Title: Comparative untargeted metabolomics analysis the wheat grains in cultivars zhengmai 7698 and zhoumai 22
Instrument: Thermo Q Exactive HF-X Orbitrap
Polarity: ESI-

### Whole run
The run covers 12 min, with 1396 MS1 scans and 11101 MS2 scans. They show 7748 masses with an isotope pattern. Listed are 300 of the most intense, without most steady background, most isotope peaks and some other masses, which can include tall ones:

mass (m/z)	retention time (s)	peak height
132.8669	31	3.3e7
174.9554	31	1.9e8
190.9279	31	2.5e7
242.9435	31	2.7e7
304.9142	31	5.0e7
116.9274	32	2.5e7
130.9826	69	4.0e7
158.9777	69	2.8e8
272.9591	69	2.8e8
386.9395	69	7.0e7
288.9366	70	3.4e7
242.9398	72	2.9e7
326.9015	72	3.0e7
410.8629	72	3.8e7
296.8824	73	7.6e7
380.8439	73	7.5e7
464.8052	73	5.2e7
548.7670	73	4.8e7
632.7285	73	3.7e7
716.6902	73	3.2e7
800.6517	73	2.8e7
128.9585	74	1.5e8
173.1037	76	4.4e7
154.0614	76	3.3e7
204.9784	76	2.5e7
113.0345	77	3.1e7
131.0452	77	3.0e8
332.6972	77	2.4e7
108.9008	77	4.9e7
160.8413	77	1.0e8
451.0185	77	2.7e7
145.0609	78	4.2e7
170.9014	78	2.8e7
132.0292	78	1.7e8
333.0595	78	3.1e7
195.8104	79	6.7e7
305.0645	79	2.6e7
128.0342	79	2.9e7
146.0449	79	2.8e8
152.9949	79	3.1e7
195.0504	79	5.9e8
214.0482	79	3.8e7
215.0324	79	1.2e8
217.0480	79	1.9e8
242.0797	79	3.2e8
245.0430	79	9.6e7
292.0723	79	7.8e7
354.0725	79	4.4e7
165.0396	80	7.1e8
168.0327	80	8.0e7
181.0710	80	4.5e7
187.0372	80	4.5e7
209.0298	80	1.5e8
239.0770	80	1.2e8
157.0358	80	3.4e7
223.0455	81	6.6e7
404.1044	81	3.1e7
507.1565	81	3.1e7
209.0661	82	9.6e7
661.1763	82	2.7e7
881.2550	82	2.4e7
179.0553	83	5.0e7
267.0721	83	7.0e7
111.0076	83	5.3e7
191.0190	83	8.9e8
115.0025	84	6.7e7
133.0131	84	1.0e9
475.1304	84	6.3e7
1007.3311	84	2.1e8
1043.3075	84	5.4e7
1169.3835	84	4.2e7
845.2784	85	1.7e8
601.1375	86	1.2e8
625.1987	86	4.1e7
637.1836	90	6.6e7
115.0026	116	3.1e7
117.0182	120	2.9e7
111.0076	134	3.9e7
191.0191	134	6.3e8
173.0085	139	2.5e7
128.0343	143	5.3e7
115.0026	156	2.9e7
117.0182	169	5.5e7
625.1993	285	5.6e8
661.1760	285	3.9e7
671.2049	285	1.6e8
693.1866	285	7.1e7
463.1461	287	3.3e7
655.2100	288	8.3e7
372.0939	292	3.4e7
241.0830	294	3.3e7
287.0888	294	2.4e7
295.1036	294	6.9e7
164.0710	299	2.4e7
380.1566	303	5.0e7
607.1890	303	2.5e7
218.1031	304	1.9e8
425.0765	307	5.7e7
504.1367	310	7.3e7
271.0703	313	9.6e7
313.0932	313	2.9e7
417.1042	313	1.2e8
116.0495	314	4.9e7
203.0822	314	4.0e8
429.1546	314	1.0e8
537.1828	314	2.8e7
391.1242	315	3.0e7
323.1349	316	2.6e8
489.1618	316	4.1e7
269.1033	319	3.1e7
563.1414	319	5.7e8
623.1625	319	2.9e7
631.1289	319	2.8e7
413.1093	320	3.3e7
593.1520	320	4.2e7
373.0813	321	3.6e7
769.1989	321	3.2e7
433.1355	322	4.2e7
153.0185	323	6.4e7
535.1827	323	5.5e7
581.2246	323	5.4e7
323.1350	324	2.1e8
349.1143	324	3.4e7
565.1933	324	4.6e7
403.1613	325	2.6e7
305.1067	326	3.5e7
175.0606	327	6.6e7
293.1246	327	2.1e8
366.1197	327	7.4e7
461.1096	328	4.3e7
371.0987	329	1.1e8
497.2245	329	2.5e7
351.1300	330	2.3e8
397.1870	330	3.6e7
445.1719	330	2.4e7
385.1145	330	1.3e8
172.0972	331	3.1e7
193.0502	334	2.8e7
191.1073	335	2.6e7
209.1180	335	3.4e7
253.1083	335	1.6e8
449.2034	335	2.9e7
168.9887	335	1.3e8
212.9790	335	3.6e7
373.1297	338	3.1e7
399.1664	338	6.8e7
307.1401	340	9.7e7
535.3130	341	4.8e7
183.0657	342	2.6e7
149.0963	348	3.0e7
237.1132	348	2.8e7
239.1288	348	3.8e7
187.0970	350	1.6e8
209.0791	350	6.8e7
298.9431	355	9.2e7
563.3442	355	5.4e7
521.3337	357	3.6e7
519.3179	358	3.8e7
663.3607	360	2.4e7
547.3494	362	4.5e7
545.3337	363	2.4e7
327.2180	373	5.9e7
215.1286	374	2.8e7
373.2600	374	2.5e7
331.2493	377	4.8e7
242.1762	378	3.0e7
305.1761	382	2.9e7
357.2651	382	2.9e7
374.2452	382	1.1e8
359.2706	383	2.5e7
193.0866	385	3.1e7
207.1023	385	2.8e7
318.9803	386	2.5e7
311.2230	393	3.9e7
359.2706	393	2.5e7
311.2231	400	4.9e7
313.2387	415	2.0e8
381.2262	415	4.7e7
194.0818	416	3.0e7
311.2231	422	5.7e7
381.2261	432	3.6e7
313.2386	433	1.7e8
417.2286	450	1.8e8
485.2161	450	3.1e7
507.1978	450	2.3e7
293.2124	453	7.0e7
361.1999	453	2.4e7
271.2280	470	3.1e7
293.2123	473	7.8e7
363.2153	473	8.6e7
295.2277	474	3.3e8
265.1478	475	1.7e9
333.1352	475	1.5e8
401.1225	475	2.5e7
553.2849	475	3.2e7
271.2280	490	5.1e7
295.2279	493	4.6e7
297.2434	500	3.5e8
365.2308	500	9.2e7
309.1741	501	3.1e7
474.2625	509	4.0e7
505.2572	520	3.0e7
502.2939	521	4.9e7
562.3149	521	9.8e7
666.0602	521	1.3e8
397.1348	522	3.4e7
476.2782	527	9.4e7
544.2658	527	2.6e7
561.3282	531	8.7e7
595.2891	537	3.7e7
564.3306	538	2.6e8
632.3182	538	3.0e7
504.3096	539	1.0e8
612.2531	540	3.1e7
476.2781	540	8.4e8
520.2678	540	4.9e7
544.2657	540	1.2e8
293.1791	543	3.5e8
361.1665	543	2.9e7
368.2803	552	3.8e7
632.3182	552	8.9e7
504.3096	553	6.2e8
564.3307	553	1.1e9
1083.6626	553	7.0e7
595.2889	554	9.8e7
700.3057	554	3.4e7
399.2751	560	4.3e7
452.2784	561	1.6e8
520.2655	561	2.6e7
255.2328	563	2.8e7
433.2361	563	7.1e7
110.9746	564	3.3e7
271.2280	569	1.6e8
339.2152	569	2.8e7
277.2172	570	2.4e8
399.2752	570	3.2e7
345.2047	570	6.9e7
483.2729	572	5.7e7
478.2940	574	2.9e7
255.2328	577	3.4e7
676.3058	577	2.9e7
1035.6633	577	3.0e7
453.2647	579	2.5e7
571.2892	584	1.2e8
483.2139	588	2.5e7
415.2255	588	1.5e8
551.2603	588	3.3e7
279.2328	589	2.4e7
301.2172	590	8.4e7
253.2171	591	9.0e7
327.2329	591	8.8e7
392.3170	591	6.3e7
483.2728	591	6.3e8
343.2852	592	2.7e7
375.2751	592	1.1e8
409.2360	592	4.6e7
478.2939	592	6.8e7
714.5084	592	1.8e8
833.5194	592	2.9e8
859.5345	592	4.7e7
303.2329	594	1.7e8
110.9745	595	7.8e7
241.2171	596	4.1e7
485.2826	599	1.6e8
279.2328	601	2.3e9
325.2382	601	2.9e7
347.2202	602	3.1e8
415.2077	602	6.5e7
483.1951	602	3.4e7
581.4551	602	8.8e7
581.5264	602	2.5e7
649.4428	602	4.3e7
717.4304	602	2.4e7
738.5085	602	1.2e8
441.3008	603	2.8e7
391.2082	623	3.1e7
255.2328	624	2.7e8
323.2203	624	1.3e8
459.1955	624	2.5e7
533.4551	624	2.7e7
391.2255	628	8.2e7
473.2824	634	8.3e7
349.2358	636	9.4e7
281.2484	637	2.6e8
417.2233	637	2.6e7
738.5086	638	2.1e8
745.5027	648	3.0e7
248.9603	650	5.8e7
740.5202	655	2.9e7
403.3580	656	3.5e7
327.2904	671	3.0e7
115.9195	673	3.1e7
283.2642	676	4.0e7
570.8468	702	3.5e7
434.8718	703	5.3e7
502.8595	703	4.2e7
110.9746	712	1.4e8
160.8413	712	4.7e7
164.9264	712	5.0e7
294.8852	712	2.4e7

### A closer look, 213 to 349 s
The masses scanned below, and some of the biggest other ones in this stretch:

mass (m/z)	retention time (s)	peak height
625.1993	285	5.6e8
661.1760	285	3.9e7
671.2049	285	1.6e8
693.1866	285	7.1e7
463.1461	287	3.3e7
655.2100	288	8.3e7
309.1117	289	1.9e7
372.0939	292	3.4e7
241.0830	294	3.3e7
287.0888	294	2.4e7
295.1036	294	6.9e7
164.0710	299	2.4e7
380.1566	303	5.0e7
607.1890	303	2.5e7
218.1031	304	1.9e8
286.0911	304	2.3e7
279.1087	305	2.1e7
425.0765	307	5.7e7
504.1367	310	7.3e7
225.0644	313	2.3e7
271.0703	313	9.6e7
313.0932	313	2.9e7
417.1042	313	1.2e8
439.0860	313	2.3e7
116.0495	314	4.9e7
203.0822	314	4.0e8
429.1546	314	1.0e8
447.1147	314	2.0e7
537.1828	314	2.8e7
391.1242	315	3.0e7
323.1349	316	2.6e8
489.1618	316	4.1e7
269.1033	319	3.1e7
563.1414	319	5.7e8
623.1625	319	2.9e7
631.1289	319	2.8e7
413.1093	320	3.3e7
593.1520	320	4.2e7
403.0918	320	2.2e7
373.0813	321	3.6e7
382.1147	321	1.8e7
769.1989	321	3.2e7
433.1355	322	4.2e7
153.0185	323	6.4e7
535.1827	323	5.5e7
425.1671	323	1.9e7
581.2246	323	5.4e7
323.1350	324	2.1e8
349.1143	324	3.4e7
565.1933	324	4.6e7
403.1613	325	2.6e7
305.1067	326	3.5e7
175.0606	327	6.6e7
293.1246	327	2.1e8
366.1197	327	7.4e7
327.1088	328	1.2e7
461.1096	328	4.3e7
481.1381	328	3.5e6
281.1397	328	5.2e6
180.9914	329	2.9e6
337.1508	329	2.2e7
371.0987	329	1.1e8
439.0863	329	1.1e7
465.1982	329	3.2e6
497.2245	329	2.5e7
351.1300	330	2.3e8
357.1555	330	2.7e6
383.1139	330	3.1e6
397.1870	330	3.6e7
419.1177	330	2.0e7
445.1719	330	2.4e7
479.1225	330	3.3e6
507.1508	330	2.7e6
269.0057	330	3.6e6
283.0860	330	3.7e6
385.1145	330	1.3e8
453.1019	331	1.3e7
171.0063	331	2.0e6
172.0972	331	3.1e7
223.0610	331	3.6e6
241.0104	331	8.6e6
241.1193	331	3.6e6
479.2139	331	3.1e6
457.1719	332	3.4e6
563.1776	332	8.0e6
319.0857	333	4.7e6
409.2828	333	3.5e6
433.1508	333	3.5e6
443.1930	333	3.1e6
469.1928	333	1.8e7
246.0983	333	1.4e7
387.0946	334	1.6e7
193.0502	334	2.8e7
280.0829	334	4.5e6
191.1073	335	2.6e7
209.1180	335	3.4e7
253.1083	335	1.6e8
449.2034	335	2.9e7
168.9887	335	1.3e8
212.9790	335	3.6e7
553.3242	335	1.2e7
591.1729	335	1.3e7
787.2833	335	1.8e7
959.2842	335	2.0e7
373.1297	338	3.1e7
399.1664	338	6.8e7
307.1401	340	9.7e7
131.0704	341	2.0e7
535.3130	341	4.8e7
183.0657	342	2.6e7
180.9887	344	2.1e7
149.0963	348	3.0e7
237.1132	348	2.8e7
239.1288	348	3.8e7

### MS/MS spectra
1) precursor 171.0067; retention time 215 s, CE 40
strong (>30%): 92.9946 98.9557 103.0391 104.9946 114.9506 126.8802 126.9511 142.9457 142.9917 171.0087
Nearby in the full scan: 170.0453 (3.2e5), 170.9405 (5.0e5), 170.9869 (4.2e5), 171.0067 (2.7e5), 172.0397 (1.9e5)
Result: Unassigned. The spectrum may be mixed.

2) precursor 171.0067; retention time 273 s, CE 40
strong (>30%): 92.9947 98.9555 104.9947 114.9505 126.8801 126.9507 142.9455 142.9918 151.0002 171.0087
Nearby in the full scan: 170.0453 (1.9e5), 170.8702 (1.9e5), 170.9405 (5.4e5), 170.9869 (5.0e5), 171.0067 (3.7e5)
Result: Losses from the precursor: HF to 151.0002. The spectrum may be mixed.

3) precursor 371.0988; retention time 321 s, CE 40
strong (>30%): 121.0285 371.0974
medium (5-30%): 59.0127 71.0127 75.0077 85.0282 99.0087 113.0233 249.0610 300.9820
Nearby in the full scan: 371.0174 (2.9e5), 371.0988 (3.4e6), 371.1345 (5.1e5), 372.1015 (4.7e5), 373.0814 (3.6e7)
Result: Composition C16H19O10-; not identified further. Class: Organooxygen compounds.
Fragment ions: 371.0974 C16H19O10- precursor; 121.0285 C7H5O2-; 113.0233 C5H5O3-; 99.0087 C4H3O3-; 85.0282 C4H5O2-; 75.0077 C2H3O3-; 71.0127 C3H3O2-; 59.0127 C2H3O2-

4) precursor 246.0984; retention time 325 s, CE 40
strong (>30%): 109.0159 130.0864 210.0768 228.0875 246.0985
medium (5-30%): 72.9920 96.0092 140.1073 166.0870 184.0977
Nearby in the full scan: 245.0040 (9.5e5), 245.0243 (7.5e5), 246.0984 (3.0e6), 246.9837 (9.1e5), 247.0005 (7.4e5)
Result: Composition C10H16NO6-; not identified further. Class: Carboxylic acids and derivatives.
Fragment ions: 246.0985 C10H16NO6- precursor; 184.0977 C9H14NO3-; 166.0870 C9H12NO2-; 140.1073 C8H14NO-; 130.0864 C6H12NO2-; 109.0159 C5H3NO2-•; 96.0092 C4H2NO2-; 72.9920 C2HO3-

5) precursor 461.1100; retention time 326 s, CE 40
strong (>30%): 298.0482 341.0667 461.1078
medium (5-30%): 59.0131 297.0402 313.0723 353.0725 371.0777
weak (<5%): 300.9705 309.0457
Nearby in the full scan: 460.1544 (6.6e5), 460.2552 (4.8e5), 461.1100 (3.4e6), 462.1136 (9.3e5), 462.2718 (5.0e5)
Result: Tentative composition C22H21O11-. A better scan would help confirm this.

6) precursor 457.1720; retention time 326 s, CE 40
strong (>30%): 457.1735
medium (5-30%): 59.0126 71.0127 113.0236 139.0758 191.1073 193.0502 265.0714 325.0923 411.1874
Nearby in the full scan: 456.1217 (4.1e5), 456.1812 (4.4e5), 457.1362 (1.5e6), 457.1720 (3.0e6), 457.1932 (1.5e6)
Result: No confident match or formula. The spectrum may be mixed.

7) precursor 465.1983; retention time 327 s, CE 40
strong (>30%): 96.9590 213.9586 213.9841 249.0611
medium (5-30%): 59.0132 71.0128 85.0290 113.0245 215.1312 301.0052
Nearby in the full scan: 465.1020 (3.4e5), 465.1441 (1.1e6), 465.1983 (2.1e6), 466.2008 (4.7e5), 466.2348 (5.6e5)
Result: No annotation.

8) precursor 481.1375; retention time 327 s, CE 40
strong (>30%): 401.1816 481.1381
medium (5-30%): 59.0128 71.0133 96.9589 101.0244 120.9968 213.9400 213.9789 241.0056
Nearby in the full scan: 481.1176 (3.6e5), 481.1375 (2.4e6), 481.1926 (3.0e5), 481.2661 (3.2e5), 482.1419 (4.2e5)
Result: Tentative composition C19H29O12S-.

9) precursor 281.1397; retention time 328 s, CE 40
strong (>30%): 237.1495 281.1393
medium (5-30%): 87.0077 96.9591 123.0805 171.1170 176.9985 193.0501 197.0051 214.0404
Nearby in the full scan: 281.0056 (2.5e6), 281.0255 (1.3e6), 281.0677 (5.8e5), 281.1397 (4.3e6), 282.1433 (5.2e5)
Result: C15H21O5-; most likely C15H22O5 as [M-H]-. No structure assigned. The spectrum may be mixed.

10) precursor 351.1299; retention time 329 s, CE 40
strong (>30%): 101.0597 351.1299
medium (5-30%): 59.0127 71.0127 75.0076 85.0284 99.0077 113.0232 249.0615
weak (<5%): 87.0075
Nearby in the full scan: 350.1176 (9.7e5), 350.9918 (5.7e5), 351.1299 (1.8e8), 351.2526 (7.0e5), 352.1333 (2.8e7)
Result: Ranked ion formulas (unconfirmed): C15H19N4O6- 0.14.

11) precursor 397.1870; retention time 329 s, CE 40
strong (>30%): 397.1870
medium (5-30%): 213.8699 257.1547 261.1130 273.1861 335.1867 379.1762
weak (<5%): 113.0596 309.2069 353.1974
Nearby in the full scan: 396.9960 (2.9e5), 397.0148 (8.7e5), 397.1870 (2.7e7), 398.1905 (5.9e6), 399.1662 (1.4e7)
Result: Not annotated.

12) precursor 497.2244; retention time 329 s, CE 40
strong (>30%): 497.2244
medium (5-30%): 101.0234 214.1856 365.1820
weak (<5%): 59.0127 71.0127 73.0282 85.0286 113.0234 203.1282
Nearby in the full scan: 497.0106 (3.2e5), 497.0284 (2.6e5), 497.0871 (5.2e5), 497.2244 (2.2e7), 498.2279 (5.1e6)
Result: Unassigned.

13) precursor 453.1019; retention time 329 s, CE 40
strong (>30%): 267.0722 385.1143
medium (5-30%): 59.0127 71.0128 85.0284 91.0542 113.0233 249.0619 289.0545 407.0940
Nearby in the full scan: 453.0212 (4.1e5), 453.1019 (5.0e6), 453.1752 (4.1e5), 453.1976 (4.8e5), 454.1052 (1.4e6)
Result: Tentative composition C18H22NaO12-. This ion alone may not settle the call.

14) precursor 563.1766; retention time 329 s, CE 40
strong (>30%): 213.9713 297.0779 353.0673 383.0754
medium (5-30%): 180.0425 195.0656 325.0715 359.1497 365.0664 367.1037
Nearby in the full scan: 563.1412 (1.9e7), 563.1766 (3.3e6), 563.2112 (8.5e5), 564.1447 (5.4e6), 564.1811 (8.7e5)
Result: Tentative composition C27H31O13-. This ion alone may not settle the call. The spectrum may be mixed.

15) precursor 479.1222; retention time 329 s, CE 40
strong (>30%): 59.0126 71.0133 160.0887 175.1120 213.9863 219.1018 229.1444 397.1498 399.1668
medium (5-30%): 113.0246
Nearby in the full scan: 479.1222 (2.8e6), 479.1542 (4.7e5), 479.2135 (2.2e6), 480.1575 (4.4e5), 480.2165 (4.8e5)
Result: Unknown. The spectrum may be mixed.

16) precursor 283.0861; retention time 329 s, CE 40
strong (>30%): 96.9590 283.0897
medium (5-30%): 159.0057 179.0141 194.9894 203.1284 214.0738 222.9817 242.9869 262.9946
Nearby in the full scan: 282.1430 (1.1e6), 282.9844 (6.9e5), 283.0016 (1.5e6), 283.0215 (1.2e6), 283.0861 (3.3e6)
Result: Tentative composition C10H19O7S-. The spectrum may be mixed.
Fragment ions: 203.1284 C10H19O4-; 96.9590 HO4S-

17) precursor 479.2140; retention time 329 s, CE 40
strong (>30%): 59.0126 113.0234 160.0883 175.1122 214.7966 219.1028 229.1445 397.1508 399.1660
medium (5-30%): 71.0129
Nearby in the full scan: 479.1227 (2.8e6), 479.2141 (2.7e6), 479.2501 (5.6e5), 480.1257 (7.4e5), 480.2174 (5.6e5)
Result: Unassigned. The spectrum may be mixed.

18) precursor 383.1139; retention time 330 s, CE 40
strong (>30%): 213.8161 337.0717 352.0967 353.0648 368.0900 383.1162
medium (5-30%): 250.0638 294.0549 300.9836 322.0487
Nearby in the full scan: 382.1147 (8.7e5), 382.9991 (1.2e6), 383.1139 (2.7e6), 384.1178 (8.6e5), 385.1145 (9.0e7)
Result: No annotation. The spectrum may be mixed.

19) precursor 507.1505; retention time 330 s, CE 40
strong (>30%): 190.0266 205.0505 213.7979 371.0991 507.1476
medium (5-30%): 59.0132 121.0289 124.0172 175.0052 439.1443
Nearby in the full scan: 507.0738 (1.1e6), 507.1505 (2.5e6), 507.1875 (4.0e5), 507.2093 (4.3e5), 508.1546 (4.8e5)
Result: Tentative composition C24H27O12-. This ion alone may not settle the call.

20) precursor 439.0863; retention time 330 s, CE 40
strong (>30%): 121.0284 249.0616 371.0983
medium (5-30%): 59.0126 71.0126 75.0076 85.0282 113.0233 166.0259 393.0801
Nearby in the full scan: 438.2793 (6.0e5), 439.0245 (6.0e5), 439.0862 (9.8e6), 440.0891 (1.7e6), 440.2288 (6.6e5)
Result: Composition C17H20NaO12-; not identified further. This ion alone may not settle the call.

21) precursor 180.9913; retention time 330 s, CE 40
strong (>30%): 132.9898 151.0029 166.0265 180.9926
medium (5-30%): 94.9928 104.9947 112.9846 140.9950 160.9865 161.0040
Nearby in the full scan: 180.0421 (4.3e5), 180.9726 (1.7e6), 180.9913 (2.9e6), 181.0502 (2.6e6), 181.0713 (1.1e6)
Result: Not annotated. The spectrum may be mixed.

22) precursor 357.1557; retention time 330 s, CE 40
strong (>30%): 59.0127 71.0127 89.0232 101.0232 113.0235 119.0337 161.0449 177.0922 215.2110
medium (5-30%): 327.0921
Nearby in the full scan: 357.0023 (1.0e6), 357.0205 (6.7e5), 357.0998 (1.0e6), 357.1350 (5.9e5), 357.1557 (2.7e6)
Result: Tentative composition C17H25O8-. The spectrum may be mixed.
Fragment ions: 161.0449 C6H9O5-; 119.0337 C4H7O4-; 113.0235 C5H5O3-; 101.0232 C4H5O3-; 89.0232 C3H5O3-; 71.0127 C3H3O2-; 59.0127 C2H3O2-

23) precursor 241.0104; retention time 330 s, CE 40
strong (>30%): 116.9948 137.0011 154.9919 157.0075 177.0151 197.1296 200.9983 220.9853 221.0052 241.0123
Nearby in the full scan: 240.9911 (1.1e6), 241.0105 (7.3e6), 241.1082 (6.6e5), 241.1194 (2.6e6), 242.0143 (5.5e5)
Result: Unknown.

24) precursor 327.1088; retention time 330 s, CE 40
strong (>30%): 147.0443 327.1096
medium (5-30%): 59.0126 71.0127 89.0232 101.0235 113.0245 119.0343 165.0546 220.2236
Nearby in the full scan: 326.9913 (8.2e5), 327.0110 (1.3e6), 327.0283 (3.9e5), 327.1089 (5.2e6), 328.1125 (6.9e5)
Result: Losses from the precursor: C6H10O5 to 165.0546, C6H12O6 to 147.0443. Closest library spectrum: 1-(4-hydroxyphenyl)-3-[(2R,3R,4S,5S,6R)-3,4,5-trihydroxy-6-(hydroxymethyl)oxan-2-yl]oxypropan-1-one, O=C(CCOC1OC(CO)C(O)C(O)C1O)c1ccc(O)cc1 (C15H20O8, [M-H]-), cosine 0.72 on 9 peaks; too weak to name it.

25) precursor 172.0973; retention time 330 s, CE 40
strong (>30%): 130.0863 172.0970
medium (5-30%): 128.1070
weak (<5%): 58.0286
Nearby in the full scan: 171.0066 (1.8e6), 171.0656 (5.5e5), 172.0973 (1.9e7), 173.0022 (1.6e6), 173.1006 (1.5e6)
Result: [M-H]- of C8H15NO3; a weak lead is N-acetyl-l-leucine, CC(=O)NC(CC(C)C)C(=O)O or something close to it. Class: Carboxylic acids and derivatives.
Fragment ions: 172.0970 C8H14NO3- precursor; 130.0863 C6H12NO2-; 128.1070 C7H14NO-

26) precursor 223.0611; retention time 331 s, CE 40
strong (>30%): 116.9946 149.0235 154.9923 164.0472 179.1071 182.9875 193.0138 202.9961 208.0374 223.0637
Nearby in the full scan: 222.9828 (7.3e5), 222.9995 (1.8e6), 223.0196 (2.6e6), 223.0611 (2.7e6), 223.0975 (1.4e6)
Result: No annotation. The spectrum may be mixed.

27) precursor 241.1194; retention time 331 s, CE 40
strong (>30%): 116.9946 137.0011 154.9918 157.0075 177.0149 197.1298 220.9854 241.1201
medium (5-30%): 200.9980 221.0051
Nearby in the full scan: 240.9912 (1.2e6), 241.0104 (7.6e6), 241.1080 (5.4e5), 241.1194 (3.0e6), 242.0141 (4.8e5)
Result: No confident match or formula. The spectrum may be mixed.

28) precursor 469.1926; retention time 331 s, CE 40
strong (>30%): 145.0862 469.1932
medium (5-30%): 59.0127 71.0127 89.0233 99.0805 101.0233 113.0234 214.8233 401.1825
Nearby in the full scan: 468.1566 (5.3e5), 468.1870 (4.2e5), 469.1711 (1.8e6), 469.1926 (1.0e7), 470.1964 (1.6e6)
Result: Losses from the precursor: C12H20O10 to 145.0862.

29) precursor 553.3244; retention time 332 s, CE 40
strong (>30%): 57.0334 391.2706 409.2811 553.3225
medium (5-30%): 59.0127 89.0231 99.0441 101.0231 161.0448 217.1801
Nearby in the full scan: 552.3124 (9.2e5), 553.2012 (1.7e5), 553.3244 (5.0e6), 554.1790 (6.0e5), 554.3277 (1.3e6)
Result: Ranked ion formulas (unconfirmed): C27H45N4O8- 0.27.

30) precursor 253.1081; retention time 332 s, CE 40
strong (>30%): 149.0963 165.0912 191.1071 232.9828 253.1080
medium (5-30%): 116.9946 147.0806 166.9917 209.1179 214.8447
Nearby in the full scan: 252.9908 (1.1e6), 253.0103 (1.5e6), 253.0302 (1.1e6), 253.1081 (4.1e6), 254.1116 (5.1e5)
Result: Composition C13H17O5-; not identified further.
Fragment ions: 253.1080 C13H17O5- precursor; 209.1179 C12H17O3-; 191.1071 C12H15O2-; 165.0912 C10H13O2-; 149.0963 C10H13O-; 147.0806 C10H11O-

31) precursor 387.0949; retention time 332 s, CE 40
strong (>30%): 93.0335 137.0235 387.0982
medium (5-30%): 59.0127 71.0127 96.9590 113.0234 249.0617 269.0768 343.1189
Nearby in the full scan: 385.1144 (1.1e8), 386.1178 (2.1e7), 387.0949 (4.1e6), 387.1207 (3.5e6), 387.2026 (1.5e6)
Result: Ranked ion formulas (unconfirmed): C17H15N4O7- 0.45. The spectrum may be mixed.

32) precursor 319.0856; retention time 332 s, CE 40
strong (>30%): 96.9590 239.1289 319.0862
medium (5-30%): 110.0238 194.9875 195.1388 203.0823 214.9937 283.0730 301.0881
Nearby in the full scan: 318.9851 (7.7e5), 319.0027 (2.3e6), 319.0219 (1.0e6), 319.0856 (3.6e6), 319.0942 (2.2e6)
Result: No confident match or formula. The spectrum may be mixed.

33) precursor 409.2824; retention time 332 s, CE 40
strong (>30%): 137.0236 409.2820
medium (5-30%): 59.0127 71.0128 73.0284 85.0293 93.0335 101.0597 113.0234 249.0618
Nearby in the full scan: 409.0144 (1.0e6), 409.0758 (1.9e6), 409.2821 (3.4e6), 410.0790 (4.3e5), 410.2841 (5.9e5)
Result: No annotation. The spectrum may be mixed.

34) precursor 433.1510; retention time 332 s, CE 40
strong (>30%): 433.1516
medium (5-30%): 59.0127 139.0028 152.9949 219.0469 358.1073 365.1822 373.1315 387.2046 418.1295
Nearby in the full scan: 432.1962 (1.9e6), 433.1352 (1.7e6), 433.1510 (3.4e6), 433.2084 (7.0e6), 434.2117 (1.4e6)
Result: No confident match or formula. The spectrum may be mixed.

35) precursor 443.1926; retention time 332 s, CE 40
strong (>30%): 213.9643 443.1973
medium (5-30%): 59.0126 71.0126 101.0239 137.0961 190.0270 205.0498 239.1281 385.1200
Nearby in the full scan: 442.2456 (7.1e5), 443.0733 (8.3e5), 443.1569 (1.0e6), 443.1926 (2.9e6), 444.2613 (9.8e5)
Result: Unassigned. The spectrum may be mixed.

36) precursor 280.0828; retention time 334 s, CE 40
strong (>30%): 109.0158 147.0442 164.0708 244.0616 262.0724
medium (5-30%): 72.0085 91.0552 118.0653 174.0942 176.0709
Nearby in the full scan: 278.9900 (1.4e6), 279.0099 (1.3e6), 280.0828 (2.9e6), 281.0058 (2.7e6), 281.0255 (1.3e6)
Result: C13H14NO6-; most likely C13H15NO6 as [M-H]-. No structure assigned. Class: Carboxylic acids and derivatives.
Fragment ions: 176.0709 C10H10NO2-; 164.0708 C9H10NO2-; 147.0442 C9H7O2-; 118.0653 C8H8N-; 109.0158 C5H3NO2-•; 91.0552 C7H7-; 72.0085 C2H2NO2-
Ranked candidates for C13H15NO6 [M-H]-: 12% O=C(O)CC(O)C(=O)NC(Cc1ccccc1)C(=O)O (in silico); 7% O=C(CC(O)C(=O)O)NC(Cc1ccccc1)C(=O)O (in silico); 81% none of these

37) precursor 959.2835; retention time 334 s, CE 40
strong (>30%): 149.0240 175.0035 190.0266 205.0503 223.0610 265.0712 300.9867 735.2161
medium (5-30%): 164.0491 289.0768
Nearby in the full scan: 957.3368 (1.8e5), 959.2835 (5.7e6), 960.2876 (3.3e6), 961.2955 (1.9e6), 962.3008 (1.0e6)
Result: Composition C45H51O23-; not identified further. Class: Cinnamic acids and derivatives.
Fragment ions: 289.0768 C8H17O11-; 205.0503 C11H9O4-; 190.0266 C10H6O4-•; 149.0240 C8H5O3-

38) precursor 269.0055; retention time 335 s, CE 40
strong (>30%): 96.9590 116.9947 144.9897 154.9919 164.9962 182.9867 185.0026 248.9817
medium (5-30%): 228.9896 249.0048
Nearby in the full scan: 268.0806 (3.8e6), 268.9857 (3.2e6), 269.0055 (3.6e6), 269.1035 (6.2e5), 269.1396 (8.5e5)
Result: Composition C7H4F7O3-; not identified further.
Fragment ions: 116.9947 C5F3-

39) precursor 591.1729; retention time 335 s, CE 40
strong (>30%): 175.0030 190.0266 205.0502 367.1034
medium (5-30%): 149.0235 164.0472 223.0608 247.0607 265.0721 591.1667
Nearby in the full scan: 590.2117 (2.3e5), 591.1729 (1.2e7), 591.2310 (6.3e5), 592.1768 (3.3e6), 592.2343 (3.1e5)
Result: Composition C28H31O14-; not identified further. Class: Cinnamic acids and derivatives.
Fragment ions: 591.1667 C28H31O14- precursor; 205.0502 C11H9O4-; 190.0266 C10H6O4-•; 164.0472 C9H8O3-•; 149.0235 C8H5O3-

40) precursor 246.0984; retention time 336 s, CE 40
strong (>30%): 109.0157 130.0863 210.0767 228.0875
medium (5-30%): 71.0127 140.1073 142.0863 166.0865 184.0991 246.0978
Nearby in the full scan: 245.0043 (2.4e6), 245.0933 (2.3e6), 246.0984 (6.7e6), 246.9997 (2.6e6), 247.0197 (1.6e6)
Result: C10H16NO6-; most likely C10H17NO6 as [M-H]-. No structure assigned. Class: Carboxylic acids and derivatives.
Fragment ions: 246.0978 C10H16NO6- precursor; 210.0767 C10H12NO4-; 166.0865 C9H12NO2-; 142.0863 C7H12NO2-; 140.1073 C8H14NO-; 130.0863 C6H12NO2-; 109.0157 C5H3NO2-•; 71.0127 C3H3O2-
Ranked candidates for C10H17NO6 [M-H]-: 23% CCC(C)C(NC(=O)CC(O)C(=O)O)C(=O)O; 5% CCC(C)C(NC(=O)C(O)CC(=O)O)C(=O)O (in silico); 72% none of these

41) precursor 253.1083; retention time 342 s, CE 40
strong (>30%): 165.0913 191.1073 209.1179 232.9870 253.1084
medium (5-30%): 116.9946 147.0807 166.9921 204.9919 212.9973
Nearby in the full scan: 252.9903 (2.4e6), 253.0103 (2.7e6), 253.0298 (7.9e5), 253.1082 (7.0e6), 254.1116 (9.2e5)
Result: Losses from the precursor: CO2 to 209.1179. The spectrum may be mixed.

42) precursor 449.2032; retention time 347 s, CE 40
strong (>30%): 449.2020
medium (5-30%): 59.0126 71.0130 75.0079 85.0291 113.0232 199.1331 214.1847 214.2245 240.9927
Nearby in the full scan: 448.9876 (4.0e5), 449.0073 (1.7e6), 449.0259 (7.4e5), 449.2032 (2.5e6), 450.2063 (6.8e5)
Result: Tentative composition C20H33O11-. The spectrum may be mixed.

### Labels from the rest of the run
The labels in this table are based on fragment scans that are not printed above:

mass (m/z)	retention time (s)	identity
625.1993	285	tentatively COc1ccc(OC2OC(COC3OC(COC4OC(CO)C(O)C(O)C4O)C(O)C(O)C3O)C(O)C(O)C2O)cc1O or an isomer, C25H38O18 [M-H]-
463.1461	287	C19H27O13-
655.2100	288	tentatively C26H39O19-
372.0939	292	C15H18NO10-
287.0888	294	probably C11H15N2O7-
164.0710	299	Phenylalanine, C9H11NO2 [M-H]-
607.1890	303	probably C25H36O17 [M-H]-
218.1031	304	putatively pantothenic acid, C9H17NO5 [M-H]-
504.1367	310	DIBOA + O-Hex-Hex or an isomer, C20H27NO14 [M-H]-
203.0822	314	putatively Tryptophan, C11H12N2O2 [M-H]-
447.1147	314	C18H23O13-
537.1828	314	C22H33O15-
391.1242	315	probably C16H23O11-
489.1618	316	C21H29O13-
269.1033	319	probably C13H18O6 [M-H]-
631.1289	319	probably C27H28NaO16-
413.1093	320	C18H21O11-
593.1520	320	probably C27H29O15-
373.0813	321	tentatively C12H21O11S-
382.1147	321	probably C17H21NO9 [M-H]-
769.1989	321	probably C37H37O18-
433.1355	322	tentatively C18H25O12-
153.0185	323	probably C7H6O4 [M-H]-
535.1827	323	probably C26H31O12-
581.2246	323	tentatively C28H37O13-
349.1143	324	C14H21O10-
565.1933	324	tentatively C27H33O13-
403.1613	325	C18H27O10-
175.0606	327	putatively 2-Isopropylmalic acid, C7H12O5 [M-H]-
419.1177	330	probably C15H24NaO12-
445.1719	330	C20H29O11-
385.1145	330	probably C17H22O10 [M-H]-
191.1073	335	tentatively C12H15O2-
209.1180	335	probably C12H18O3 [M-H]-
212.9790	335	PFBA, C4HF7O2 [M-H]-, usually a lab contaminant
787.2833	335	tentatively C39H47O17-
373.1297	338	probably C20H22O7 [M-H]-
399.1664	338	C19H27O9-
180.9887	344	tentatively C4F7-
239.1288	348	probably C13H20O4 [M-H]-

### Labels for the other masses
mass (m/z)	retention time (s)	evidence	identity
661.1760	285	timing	probably [M+Cl]- of the molecule that gives 625.1993 (C25H38O18)
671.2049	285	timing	probably [M+HCOO]- of the molecule that gives 625.1993 (C25H38O18)
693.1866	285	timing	probably [M-H+HCOONa]- of the molecule that gives 625.1993 (C25H38O18)
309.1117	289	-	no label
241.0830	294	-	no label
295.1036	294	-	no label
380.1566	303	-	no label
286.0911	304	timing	probably [M-H+HCOONa]- of the molecule that gives 218.1031 (putatively pantothenic acid)
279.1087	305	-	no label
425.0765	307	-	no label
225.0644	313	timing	probably [M+Na-2H]- of the molecule that gives 203.0822 (putatively Tryptophan)
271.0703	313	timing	probably [M-H+HCOONa]- of the molecule that gives 203.0822 (putatively Tryptophan)
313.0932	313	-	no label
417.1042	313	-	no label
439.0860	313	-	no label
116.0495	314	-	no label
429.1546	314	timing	probably [2M+Na-2H]- of the molecule that gives 203.0822 (putatively Tryptophan)
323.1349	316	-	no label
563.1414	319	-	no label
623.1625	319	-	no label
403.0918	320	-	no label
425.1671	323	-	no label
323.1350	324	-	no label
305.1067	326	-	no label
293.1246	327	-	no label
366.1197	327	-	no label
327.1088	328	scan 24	no label
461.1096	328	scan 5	tentatively C22H21O11-
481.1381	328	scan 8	tentatively C19H29O12S-
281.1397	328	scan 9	probably C15H22O5 [M-H]- (the spectrum may be mixed)
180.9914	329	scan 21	no label
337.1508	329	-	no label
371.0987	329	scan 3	C16H19O10-
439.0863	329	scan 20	probably C17H20NaO12-
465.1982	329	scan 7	no label
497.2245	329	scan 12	no label
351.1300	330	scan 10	no label
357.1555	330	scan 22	tentatively C17H25O8- (the spectrum may be mixed)
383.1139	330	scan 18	no label
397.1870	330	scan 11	no label
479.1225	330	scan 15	no label
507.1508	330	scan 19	tentatively C24H27O12-
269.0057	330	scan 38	C7H4F7O3-
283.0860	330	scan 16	tentatively C10H19O7S- (the spectrum may be mixed)
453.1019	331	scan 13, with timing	probably [M-H+HCOONa]- of the molecule that gives 385.1145 (C17H22O10)
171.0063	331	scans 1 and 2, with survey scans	probably an isotope peak of 169.0073
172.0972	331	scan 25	tentatively N-acetyl-l-leucine or an isomer, C8H15NO3 [M-H]-
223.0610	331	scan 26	no label
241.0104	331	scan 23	no label
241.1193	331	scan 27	no label
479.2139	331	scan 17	no label
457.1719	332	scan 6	no label
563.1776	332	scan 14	tentatively C27H31O13- (the spectrum may be mixed)
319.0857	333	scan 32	no label
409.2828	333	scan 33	no label
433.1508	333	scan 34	no label
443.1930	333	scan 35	no label
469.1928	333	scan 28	no label
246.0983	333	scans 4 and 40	probably C10H17NO6 [M-H]-
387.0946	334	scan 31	no label
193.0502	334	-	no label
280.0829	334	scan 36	probably C13H15NO6 [M-H]-
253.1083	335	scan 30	C13H17O5-
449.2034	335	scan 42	tentatively C20H33O11- (the spectrum may be mixed)
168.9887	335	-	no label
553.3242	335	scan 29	no label
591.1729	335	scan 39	C28H31O14-
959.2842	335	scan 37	C45H51O23-
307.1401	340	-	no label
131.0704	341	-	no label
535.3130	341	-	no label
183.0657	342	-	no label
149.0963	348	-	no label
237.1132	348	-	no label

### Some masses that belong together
- At 285 s, 4 masses probably come from one molecule, tentatively COc1ccc(OC2OC(COC3OC(COC4OC(CO)C(O)C(O)C4O)C(O)C(O)C3O)C(O)C(O)C2O)cc1O or an isomer (C25H38O18): 625.1993 [M-H]-, 671.2049 [M+HCOO]-, 661.1760 [M+Cl]- and 693.1866 [M-H+HCOONa]-.
- At 304 s, 2 masses probably come from one molecule, putatively pantothenic acid (C9H17NO5): 218.1031 [M-H]- and 286.0911 [M-H+HCOONa]-.
- At 314 s, 4 masses probably come from one molecule, putatively Tryptophan (C11H12N2O2): 203.0822 [M-H]-, 225.0644 [M+Na-2H]-, 271.0703 [M-H+HCOONa]- and 429.1546 [2M+Na-2H]-.
- At 330 s, 2 masses probably come from one molecule, C17H22O10: 385.1145 [M-H]- and 453.1019 [M-H+HCOONa]-.